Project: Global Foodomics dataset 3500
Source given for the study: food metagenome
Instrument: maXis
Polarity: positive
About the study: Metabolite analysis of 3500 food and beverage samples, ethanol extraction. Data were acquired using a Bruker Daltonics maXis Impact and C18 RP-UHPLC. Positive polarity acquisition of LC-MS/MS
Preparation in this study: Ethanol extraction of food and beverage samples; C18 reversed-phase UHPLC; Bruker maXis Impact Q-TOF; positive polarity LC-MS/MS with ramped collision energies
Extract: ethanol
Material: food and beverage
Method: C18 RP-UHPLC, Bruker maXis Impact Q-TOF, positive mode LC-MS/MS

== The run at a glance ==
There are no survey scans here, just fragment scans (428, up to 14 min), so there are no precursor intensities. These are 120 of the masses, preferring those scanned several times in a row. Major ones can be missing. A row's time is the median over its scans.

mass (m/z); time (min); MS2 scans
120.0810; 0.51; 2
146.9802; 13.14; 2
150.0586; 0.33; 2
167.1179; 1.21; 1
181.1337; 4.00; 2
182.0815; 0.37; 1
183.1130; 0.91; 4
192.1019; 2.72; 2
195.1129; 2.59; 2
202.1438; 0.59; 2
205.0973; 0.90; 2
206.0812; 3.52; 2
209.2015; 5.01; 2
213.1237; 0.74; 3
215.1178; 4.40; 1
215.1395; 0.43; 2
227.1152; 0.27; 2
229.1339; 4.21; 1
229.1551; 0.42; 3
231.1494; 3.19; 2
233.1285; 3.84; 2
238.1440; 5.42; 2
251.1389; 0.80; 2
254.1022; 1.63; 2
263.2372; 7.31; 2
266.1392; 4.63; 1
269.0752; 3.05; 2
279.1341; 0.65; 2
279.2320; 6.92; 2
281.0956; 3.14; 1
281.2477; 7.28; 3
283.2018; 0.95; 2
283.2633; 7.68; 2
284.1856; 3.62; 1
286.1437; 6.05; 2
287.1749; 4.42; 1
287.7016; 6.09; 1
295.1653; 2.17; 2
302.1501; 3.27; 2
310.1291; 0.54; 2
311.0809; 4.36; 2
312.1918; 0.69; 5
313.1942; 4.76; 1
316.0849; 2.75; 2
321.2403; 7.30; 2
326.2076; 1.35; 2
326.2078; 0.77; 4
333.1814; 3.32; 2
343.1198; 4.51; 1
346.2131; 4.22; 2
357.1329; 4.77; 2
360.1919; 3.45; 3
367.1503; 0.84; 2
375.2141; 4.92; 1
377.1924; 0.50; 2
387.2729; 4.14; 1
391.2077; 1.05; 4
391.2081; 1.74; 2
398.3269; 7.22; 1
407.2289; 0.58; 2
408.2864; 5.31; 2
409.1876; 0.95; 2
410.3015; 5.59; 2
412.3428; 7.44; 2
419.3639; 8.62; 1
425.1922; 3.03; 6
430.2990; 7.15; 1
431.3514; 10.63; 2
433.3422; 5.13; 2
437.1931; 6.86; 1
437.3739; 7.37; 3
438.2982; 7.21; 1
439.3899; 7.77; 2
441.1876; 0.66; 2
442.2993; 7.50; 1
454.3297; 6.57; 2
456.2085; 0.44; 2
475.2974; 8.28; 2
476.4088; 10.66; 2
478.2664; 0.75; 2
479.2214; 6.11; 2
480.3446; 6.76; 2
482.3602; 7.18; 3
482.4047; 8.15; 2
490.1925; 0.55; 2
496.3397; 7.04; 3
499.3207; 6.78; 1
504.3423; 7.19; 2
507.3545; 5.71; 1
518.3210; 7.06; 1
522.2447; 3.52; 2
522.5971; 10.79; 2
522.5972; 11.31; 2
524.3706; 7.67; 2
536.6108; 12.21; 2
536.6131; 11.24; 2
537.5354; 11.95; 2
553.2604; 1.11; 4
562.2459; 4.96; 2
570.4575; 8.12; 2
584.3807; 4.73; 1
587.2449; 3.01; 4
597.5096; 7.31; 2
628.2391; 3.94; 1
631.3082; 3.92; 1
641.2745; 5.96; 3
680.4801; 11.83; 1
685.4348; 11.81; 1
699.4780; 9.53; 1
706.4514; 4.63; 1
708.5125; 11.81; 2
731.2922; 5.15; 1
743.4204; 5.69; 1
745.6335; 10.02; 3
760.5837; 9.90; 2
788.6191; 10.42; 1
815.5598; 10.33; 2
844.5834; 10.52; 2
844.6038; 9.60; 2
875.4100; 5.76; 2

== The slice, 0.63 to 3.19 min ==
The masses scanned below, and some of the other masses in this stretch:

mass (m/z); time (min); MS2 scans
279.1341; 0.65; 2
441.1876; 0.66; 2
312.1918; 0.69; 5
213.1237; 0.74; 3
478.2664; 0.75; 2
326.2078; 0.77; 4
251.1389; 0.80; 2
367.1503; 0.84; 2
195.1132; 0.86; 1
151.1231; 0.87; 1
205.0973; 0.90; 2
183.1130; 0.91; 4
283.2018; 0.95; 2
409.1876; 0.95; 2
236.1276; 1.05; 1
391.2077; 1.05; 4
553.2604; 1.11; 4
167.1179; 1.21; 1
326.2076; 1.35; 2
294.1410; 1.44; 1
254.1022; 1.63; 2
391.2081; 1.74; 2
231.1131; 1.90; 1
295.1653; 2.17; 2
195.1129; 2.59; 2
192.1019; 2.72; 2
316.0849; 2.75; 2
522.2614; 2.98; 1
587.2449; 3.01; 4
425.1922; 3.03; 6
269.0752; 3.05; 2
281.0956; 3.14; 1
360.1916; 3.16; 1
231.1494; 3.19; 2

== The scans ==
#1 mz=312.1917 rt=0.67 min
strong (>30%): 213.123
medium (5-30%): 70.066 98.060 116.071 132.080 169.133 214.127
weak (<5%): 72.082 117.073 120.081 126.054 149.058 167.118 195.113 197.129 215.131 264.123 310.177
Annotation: Tentative: Val-pro-pro (C15H25N3O4, [M+H]+), CC(C)C(N)C(=O)N1CCCC1C(=O)N1CCCC1C(=O)O, or a close isomer.
Peak assignments: 116.071 C5H10NO2+ | 197.129 C10H17N2O2+ | 213.123 C10H17N2O3+

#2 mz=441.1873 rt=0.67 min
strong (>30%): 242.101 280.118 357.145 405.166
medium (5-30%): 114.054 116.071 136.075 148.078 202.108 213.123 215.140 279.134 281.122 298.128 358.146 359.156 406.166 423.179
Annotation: Likely formula C20H28N2O9 ([M+H]+, ion C20H29N2O9+). Class: Carboxylic acids and derivatives.
Ranked candidates for C20H28N2O9 [M+H]+: O=C(CNC(Cc1ccc(O)cc1)C(=O)N1CCCC1C(=O)O)C(O)C(O)C(O)CO (in silico): 7% | O=C(O)C1CCCN1C(=O)C(Cc1ccc(O)cc1)NCC1(O)OC(CO)C(O)C1O (in silico): 6% | other: 87%
Peak assignments: 114.054 C5H8NO2+ | 116.071 C5H10NO2+ | 202.108 C9H16NO4+ | 213.123 C10H17N2O3+ | 215.140 C10H19N2O3+ | 279.134 C14H19N2O4+ | 280.118 C14H18NO5+ | 298.128 C14H20NO6+ | 357.145 C19H21N2O5+ | 405.166 C20H25N2O7+

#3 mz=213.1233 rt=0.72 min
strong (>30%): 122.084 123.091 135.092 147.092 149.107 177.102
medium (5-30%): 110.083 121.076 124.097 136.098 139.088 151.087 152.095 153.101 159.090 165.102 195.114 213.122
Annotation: Ion formula C10H17N2O3+; adduct and structure open.
Peak assignments: 121.076 C7H9N2+ | 122.084 C7H10N2+• | 123.091 C7H11N2+ | 135.092 C8H11N2+ | 147.092 C9H11N2+ | 149.107 C9H13N2+ | 151.087 C8H11N2O+ | 152.095 C8H12N2O+• | 165.102 C9H13N2O+ | 177.102 C10H13N2O+ | 213.122 C10H17N2O3+ precursor

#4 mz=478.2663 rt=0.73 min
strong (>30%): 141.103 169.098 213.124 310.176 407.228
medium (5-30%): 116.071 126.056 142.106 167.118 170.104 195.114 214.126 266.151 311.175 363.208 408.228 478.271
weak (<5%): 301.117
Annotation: [M+H]+ of C23H35N5O6; probably CC(N)C(=O)N1CCCC1C(=O)N1CCCC1C(=O)N1CCCC1C(=O)N1CCCC1C(=O)O or a near isomer. Class: Polypeptides.
Peak assignments: 116.071 C5H10NO2+ | 126.056 C6H8NO2+ | 141.103 C7H13N2O+ | 167.118 C9H15N2O+ | 169.098 C8H13N2O2+ | 195.114 C10H15N2O2+ | 213.124 C10H17N2O3+ | 266.151 C13H20N3O3+ | 310.176 C15H24N3O4+ | 311.175 C19H23N2O2+ | 407.228 C20H31N4O5+ | 478.271 C23H36N5O6+ precursor

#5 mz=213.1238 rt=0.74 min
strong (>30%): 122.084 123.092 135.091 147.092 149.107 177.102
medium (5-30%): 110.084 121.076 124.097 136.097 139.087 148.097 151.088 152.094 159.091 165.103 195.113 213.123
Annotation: Ion formula C10H17N2O3+; adduct and structure open. Possibly formed in the source.
Peak assignments: 121.076 C7H9N2+ | 122.084 C7H10N2+• | 123.092 C7H11N2+ | 135.091 C8H11N2+ | 139.087 C7H11N2O+ | 147.092 C9H11N2+ | 149.107 C9H13N2+ | 151.088 C8H11N2O+ | 159.091 C10H11N2+ | 177.102 C10H13N2O+ | 195.113 C10H15N2O2+ | 213.123 C10H17N2O3+ precursor

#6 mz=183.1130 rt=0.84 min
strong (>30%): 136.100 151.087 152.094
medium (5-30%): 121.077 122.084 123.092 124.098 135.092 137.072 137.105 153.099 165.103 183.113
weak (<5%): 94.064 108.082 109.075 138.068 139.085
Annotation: Likely formula C9H14N2O2 ([M+H]+, ion C9H15N2O2+).
Ranked candidates for C9H14N2O2 [M+H]+: Cc1nc(C)c(C(O)CO)nc1C (in silico): 17% | 2-[5-(2-hydroxyethyl)-6-methylpyrazin-2-yl]ethanol, Cc1nc(CCO)cnc1CCO: 10% | other: 73%
Peak assignments: 94.064 C6H8N+ | 121.077 C7H9N2+ | 123.092 C7H11N2+ | 135.092 C8H11N2+ | 136.100 C8H12N2+• | 137.072 C7H9N2O+ | 151.087 C8H11N2O+ | 152.094 C8H12N2O+• | 165.103 C9H13N2O+ | 183.113 C9H15N2O2+ precursor

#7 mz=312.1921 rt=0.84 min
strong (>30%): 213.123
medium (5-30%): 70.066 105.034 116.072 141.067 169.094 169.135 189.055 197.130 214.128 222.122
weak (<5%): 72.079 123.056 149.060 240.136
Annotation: Val-pro-pro, CC(C)C(N)C(=O)N1CCCC1C(=O)N1CCCC1C(=O)O or a close isomer (C15H25N3O4, [M+H]+).
Peak assignments: 70.066 C4H8N+ | 105.034 C7H5O+ | 116.072 C5H10NO2+ | 123.056 C6H7N2O+ | 149.060 C9H9O2+ | 169.135 C9H17N2O+ | 213.123 C10H17N2O3+

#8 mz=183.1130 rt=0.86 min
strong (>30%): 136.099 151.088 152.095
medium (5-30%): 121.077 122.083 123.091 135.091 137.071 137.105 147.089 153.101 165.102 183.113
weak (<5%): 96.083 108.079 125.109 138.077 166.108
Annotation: Likely formula C9H14N2O2 ([M+H]+, ion C9H15N2O2+).
Ranked candidates for C9H14N2O2 [M+H]+: Cc1nc(C)c(C(O)CO)nc1C (in silico): 17% | 2-[5-(2-hydroxyethyl)-6-methylpyrazin-2-yl]ethanol, Cc1nc(CCO)cnc1CCO: 10% | other: 73%
Peak assignments: 123.091 C7H11N2+ | 135.091 C8H11N2+ | 136.099 C8H12N2+• | 137.071 C7H9N2O+ | 152.095 C8H12N2O+• | 165.102 C9H13N2O+ | 183.113 C9H15N2O2+ precursor

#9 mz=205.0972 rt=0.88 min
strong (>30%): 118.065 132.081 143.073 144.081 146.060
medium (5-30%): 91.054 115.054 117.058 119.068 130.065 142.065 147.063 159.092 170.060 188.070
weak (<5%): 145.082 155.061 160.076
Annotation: C11H12N2O2, seen as [M+H]+. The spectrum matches Tryptophan, NC(Cc1c[nH]c2ccccc12)C(=O)O (MSI level 2).
Peak assignments: 91.054 C7H7+ | 115.054 C9H7+ | 117.058 C8H7N+• | 118.065 C8H8N+ from *c1c[nH]c2ccccc12 | 130.065 C9H8N+ indolylmethyl (quinolinium) | 132.081 C9H10N+ from *Cc1c[nH]c2ccccc12 | 142.065 C10H8N+ | 143.073 C10H9N+• | 144.081 C10H10N+ | 146.060 C9H8NO+ | 159.092 C10H11N2+ tryptophan immonium | 170.060 C11H8NO+ | 188.070 C11H10NO2+

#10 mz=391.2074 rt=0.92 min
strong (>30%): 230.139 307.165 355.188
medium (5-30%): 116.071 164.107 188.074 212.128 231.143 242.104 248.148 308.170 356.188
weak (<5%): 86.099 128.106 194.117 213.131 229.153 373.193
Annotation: Likely formula C17H30N2O8 ([M+H]+, ion C17H31N2O8+).
Ranked candidates for C17H30N2O8 [M+H]+: CC(C)CC(NCC(=O)C(O)C(O)C(O)CO)C(=O)N1CCCC1C(=O)O (in silico): 17% | CCC(C)C(NCC(=O)C(O)C(O)C(O)CO)C(=O)N1CCCC1C(=O)O (in silico): 3% | other: 80%
Peak assignments: 116.071 C5H10NO2+ | 128.106 C7H14NO+ | 164.107 C10H14NO+ | 194.117 C11H16NO2+ | 212.128 C11H18NO3+ | 230.139 C11H20NO4+ | 242.104 C11H16NO5+ | 307.165 C16H23N2O4+ | 355.188 C17H27N2O6+

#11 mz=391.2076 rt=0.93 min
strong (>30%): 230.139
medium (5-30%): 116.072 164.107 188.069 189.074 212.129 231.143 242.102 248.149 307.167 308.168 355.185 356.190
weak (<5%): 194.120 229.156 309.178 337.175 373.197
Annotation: Likely formula C17H30N2O8 ([M+H]+, ion C17H31N2O8+). Class: Carboxylic acids and derivatives.
Ranked candidates for C17H30N2O8 [M+H]+: CC(C)CC(NCC(=O)C(O)C(O)C(O)CO)C(=O)N1CCCC1C(=O)O (in silico): 17% | CCC(C)C(NCC(=O)C(O)C(O)C(O)CO)C(=O)N1CCCC1C(=O)O (in silico): 3% | other: 80%
Peak assignments: 164.107 C10H14NO+ | 212.129 C11H18NO3+ | 229.156 C11H21N2O3+ | 230.139 C11H20NO4+ | 242.102 C11H16NO5+ | 248.149 C11H22NO5+ | 307.167 C16H23N2O4+ | 373.197 C17H29N2O7+

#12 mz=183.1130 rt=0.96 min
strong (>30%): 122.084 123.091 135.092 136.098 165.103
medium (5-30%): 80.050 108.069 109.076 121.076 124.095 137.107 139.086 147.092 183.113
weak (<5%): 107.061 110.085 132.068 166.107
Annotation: Likely formula C9H14N2O2 ([M+H]+, ion C9H15N2O2+). Class: Diazines.
Ranked candidates for C9H14N2O2 [M+H]+: Cc1cnc(C)c(CC(O)CO)n1 (in silico): 6% | Cc1cnc(CC(O)CO)c(C)n1 (in silico): 4% | 3-(5,6-dimethylpyrazin-2-yl)propane-1,2-diol, Cc1ncc(CC(O)CO)nc1C (in silico): 4% | other: 86%
Peak assignments: 80.050 C5H6N+ | 107.061 C6H7N2+ | 109.076 C6H9N2+ | 121.076 C7H9N2+ | 122.084 C7H10N2+• | 123.091 C7H11N2+ | 135.092 C8H11N2+ | 137.107 C8H13N2+ | 139.086 C7H11N2O+ | 147.092 C9H11N2+ | 165.103 C9H13N2O+ | 183.113 C9H15N2O2+ precursor

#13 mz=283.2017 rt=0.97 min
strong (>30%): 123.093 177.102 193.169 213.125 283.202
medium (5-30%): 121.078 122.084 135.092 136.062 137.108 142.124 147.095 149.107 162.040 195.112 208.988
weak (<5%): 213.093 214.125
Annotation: Low-mass fragments fit 149.107 C9H13N2+, 135.092 C8H11N2+.

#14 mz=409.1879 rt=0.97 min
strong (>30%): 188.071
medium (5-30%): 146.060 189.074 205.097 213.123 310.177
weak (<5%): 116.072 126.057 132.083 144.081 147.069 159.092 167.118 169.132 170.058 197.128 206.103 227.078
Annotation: Comes out with scan 9, and the two masses fit one molecule, C11H12N2O2, as [M+H]+ there and [2M+H]+ here. That would make the ion C22H25N4O4+.
Peak assignments: 144.081 C10H10N+ | 146.060 C9H8NO+ | 159.092 C10H11N2+ | 188.071 C11H10NO2+ | 205.097 C11H13N2O2+ | 213.123 C10H17N2O3+

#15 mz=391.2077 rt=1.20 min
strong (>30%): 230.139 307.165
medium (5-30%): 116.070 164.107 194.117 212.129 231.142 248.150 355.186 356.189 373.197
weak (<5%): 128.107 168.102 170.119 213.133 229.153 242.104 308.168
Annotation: Likely formula C17H30N2O8 ([M+H]+, ion C17H31N2O8+). Class: Carboxylic acids and derivatives.
Ranked candidates for C17H30N2O8 [M+H]+: CC(C)CC(NCC(=O)C(O)C(O)C(O)CO)C(=O)N1CCCC1C(=O)O (in silico): 17% | CCC(C)C(NCC(=O)C(O)C(O)C(O)CO)C(=O)N1CCCC1C(=O)O (in silico): 3% | other: 80%
Peak assignments: 116.070 C5H10NO2+ | 128.107 C7H14NO+ | 164.107 C10H14NO+ | 194.117 C11H16NO2+ | 212.129 C11H18NO3+ | 230.139 C11H20NO4+ | 248.150 C11H22NO5+ | 307.165 C16H23N2O4+ | 355.186 C17H27N2O6+ | 373.197 C17H29N2O7+

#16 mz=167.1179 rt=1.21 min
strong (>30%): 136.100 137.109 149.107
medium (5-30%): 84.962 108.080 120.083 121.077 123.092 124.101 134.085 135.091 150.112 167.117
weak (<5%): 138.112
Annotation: Tentative composition C9H15N2O+. This spectrum alone may not be enough to confirm it.
Ranked candidates for C9H14N2O [M+H]+: 2-(3,5,6-trimethylpyrazin-2-yl)ethanol, Cc1nc(C)c(CCO)nc1C: 12% | other: 88%
Peak assignments: 108.080 C7H10N+ | 121.077 C7H9N2+ | 123.092 C7H11N2+ | 135.091 C8H11N2+ | 136.100 C8H12N2+• | 149.107 C9H13N2+ | 167.117 C9H15N2O+ precursor

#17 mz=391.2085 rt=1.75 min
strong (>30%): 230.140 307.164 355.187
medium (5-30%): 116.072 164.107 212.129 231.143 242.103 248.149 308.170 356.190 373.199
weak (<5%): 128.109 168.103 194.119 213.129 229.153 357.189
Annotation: Likely formula C17H30N2O8 ([M+H]+, ion C17H31N2O8+).
Ranked candidates for C17H30N2O8 [M+H]+: CC(C)CC(NCC(=O)C(O)C(O)C(O)CO)C(=O)N1CCCC1C(=O)O (in silico): 17% | CCC(C)C(NCC(=O)C(O)C(O)C(O)CO)C(=O)N1CCCC1C(=O)O (in silico): 3% | other: 80%
Peak assignments: 164.107 C10H14NO+ | 212.129 C11H18NO3+ | 230.140 C11H20NO4+ | 242.103 C11H16NO5+ | 248.149 C11H22NO5+ | 307.164 C16H23N2O4+ | 355.187 C17H27N2O6+ | 373.199 C17H29N2O7+

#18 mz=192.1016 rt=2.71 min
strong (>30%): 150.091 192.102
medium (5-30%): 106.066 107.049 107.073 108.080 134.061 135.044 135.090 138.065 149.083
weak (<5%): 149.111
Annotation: Ion formula C11H14NO2+; adduct and structure open.
Peak assignments: 106.066 C7H8N+ | 107.049 C7H7O+ | 107.073 C7H9N+• | 108.080 C7H10N+ | 134.061 C8H8NO+ | 135.044 C8H7O2+ | 149.083 C9H11NO+• | 150.091 C9H12NO+ | 192.102 C11H14NO2+ precursor

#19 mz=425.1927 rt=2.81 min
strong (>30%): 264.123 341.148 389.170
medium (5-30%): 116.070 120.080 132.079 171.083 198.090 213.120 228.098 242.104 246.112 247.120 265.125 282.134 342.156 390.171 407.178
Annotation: Likely formula C20H28N2O8 ([M+H]+, ion C20H29N2O8+).
Ranked candidates for C20H28N2O8 [M+H]+: O=C(CNC(Cc1ccccc1)C(=O)N1CCCC1C(=O)O)C(O)C(O)C(O)CO (in silico): 19% | O=C(O)C1CCCN1C(=O)C(Cc1ccccc1)NCC1(O)OC(CO)C(O)C1O (in silico): 4% | other: 77%
Peak assignments: 116.070 C5H10NO2+ | 120.080 C8H10N+ | 198.090 C10H14O4+• | 246.112 C14H16NO3+ | 247.120 C14H17NO3+• | 264.123 C14H18NO4+ | 282.134 C14H20NO5+ | 341.148 C19H21N2O4+ | 342.156 C16H24NO7+ | 389.170 C20H25N2O6+

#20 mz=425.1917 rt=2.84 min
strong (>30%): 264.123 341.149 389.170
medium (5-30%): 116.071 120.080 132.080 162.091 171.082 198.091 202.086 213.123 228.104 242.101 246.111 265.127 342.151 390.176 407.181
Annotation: Likely formula C20H28N2O8 ([M+H]+, ion C20H29N2O8+).
Ranked candidates for C20H28N2O8 [M+H]+: O=C(CNC(Cc1ccccc1)C(=O)N1CCCC1C(=O)O)C(O)C(O)C(O)CO (in silico): 19% | O=C(O)C1CCCN1C(=O)C(Cc1ccccc1)NCC1(O)OC(CO)C(O)C1O (in silico): 4% | other: 77%
Peak assignments: 116.071 C5H10NO2+ | 162.091 C10H12NO+ | 198.091 C13H12NO+ | 202.086 C12H12NO2+ | 213.123 C10H17N2O3+ | 242.101 C11H16NO5+ | 264.123 C14H18NO4+ | 341.149 C19H21N2O4+ | 389.170 C20H25N2O6+ | 407.181 C20H27N2O7+

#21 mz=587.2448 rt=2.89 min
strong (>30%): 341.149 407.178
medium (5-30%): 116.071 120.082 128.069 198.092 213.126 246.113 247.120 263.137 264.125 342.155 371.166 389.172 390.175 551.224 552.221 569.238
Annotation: Tentative composition C26H39N2O13+.
Peak assignments: 116.071 C5H10NO2+ | 198.092 C13H12NO+ | 246.113 C14H16NO3+ | 247.120 C14H17NO3+• | 264.125 C17H16N2O+• | 341.149 C16H23NO7+• | 371.166 C13H27N2O10+ | 389.172 C20H25N2O6+ | 407.178 C14H31O13+ | 551.224 C26H35N2O11+

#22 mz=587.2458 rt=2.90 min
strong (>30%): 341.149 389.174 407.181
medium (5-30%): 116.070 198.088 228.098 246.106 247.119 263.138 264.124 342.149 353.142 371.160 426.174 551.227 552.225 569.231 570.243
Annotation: Tentative composition C26H39N2O13+.

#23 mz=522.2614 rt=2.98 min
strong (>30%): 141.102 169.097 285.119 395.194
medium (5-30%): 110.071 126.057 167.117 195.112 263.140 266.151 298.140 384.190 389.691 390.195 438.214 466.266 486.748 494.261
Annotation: Low-mass fragments fit 141.102 C7H13N2O+, 110.071 C5H8N3+.

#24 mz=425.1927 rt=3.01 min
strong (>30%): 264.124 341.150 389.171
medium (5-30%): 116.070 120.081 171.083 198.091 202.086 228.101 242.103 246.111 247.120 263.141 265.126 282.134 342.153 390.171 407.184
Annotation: Likely formula C20H28N2O8 ([M+H]+, ion C20H29N2O8+).
Ranked candidates for C20H28N2O8 [M+H]+: O=C(CNC(Cc1ccccc1)C(=O)N1CCCC1C(=O)O)C(O)C(O)C(O)CO (in silico): 19% | O=C(O)C1CCCN1C(=O)C(Cc1ccccc1)NCC1(O)OC(CO)C(O)C1O (in silico): 4% | other: 77%
Peak assignments: 116.070 C5H10NO2+ | 120.081 C8H10N+ | 198.091 C13H12NO+ | 202.086 C12H12NO2+ | 228.101 C14H14NO2+ | 242.103 C11H16NO5+ | 264.124 C14H18NO4+ | 282.134 C14H20NO5+ | 341.150 C19H21N2O4+ | 389.171 C20H25N2O6+

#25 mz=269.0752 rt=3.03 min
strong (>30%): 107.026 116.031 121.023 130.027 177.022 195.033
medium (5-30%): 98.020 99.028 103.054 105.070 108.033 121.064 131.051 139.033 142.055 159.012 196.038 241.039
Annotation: Low-mass fragments fit 105.070 C8H9+, 103.054 C8H7+.

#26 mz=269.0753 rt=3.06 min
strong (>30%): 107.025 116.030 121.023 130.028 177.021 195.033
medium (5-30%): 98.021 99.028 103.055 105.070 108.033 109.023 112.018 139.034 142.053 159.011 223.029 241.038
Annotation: Low-mass fragments fit 103.055 C8H7+.

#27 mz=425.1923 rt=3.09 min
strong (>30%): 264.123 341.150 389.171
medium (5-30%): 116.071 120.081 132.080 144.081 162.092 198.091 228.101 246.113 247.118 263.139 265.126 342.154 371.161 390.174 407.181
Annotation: Likely formula C20H28N2O8 ([M+H]+, ion C20H29N2O8+).
Ranked candidates for C20H28N2O8 [M+H]+: O=C(CNC(Cc1ccccc1)C(=O)N1CCCC1C(=O)O)C(O)C(O)C(O)CO (in silico): 19% | O=C(O)C1CCCN1C(=O)C(Cc1ccccc1)NCC1(O)OC(CO)C(O)C1O (in silico): 4% | other: 77%
Peak assignments: 116.071 C5H10NO2+ | 120.081 C8H10N+ | 132.080 C9H10N+ | 144.081 C10H10N+ | 162.092 C10H12NO+ | 198.091 C13H12NO+ | 246.113 C14H16NO3+ | 263.139 C14H19N2O3+ | 264.123 C14H18NO4+ | 341.150 C19H21N2O4+ | 371.161 C20H23N2O5+ | 389.171 C20H25N2O6+ | 407.181 C20H27N2O7+

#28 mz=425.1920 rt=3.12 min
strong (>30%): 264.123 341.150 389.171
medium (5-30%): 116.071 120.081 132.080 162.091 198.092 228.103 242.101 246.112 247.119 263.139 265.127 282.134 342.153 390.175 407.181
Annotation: Likely formula C20H28N2O8 ([M+H]+, ion C20H29N2O8+). Class: Carboxylic acids and derivatives.
Ranked candidates for C20H28N2O8 [M+H]+: O=C(CNC(Cc1ccccc1)C(=O)N1CCCC1C(=O)O)C(O)C(O)C(O)CO (in silico): 19% | O=C(O)C1CCCN1C(=O)C(Cc1ccccc1)NCC1(O)OC(CO)C(O)C1O (in silico): 4% | other: 77%
Peak assignments: 116.071 C5H10NO2+ | 120.081 C8H10N+ | 132.080 C9H10N+ | 162.091 C10H12NO+ | 198.092 C13H12NO+ | 228.103 C14H14NO2+ | 246.112 C14H16NO3+ | 247.119 C11H19O6+ | 263.139 C14H19N2O3+ | 264.123 C14H18NO4+ | 282.134 C14H20NO5+ | 341.150 C19H21N2O4+ | 389.171 C20H25N2O6+ | 407.181 C20H27N2O7+

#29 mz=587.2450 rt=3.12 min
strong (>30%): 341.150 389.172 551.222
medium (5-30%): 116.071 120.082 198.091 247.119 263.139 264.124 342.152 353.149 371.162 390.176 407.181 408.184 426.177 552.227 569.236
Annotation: Tentative composition C26H39N2O13+.
Peak assignments: 116.071 C5H10NO2+ | 198.091 C13H12NO+ | 247.119 C11H19O6+ | 263.139 C14H19N2O3+ | 264.124 C14H18NO4+ | 389.172 C20H25N2O6+ | 407.181 C20H27N2O7+ | 426.177 C20H28NO9+ | 551.222 C26H35N2O11+ | 569.236 C26H37N2O12+

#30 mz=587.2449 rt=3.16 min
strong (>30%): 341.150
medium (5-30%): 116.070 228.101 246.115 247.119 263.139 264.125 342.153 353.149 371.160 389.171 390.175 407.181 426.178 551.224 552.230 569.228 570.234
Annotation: Tentative composition C26H39N2O13+.
Peak assignments: 116.070 C5H10NO2+ | 228.101 C14H14NO2+ | 263.139 C14H19N2O3+ | 264.125 C17H16N2O+• | 389.171 C20H25N2O6+ | 407.181 C20H27N2O7+ | 426.178 C23H26N2O6+• | 551.224 C26H35N2O11+

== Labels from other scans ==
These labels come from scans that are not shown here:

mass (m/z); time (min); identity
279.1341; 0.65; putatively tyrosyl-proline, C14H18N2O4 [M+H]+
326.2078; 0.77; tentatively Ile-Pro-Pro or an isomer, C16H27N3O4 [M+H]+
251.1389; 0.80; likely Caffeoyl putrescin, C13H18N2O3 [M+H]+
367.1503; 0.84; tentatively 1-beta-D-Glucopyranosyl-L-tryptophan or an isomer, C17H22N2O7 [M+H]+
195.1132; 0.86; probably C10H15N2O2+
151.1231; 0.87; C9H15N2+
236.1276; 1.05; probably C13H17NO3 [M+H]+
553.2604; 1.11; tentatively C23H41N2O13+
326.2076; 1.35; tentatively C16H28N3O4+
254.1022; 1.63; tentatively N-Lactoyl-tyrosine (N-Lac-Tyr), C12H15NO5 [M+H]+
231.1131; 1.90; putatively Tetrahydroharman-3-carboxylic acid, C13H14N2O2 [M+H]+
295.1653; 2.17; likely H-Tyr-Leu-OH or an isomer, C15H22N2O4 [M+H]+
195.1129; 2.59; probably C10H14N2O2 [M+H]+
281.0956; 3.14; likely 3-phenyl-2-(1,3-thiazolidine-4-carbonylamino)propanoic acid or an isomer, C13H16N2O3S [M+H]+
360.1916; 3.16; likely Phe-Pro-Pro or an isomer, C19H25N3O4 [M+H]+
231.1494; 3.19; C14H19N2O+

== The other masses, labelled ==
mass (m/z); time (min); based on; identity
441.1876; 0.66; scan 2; probably C20H28N2O9 [M+H]+
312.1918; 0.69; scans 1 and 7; Val-pro-pro or an isomer, C15H25N3O4 [M+H]+
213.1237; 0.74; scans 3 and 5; C10H17N2O3+
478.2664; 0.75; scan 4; likely CC(N)C(=O)N1CCCC1C(=O)N1CCCC1C(=O)N1CCCC1C(=O)N1CCCC1C(=O)O or an isomer, C23H35N5O6 [M+H]+
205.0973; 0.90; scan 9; putatively Tryptophan, C11H12N2O2 [M+H]+
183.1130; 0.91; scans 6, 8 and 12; probably C9H14N2O2 [M+H]+
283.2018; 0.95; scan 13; unknown
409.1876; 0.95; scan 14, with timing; probably [2M+H]+ of the molecule that gives 205.0973 (putatively Tryptophan)
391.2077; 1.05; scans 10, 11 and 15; probably C17H30N2O8 [M+H]+
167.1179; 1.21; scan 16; tentatively C9H15N2O+
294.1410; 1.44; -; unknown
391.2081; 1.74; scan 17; probably C17H30N2O8 [M+H]+
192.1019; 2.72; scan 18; C11H14NO2+
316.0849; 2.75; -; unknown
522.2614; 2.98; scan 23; unknown
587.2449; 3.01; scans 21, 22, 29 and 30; tentatively C26H39N2O13+
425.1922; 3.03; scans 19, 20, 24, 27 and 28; probably C20H28N2O8 [M+H]+
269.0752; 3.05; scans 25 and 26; unknown

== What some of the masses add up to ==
- At 0.90 min, 2 masses probably come from one molecule, putatively Tryptophan (C11H12N2O2): 205.0973 [M+H]+ and 409.1876 [2M+H]+.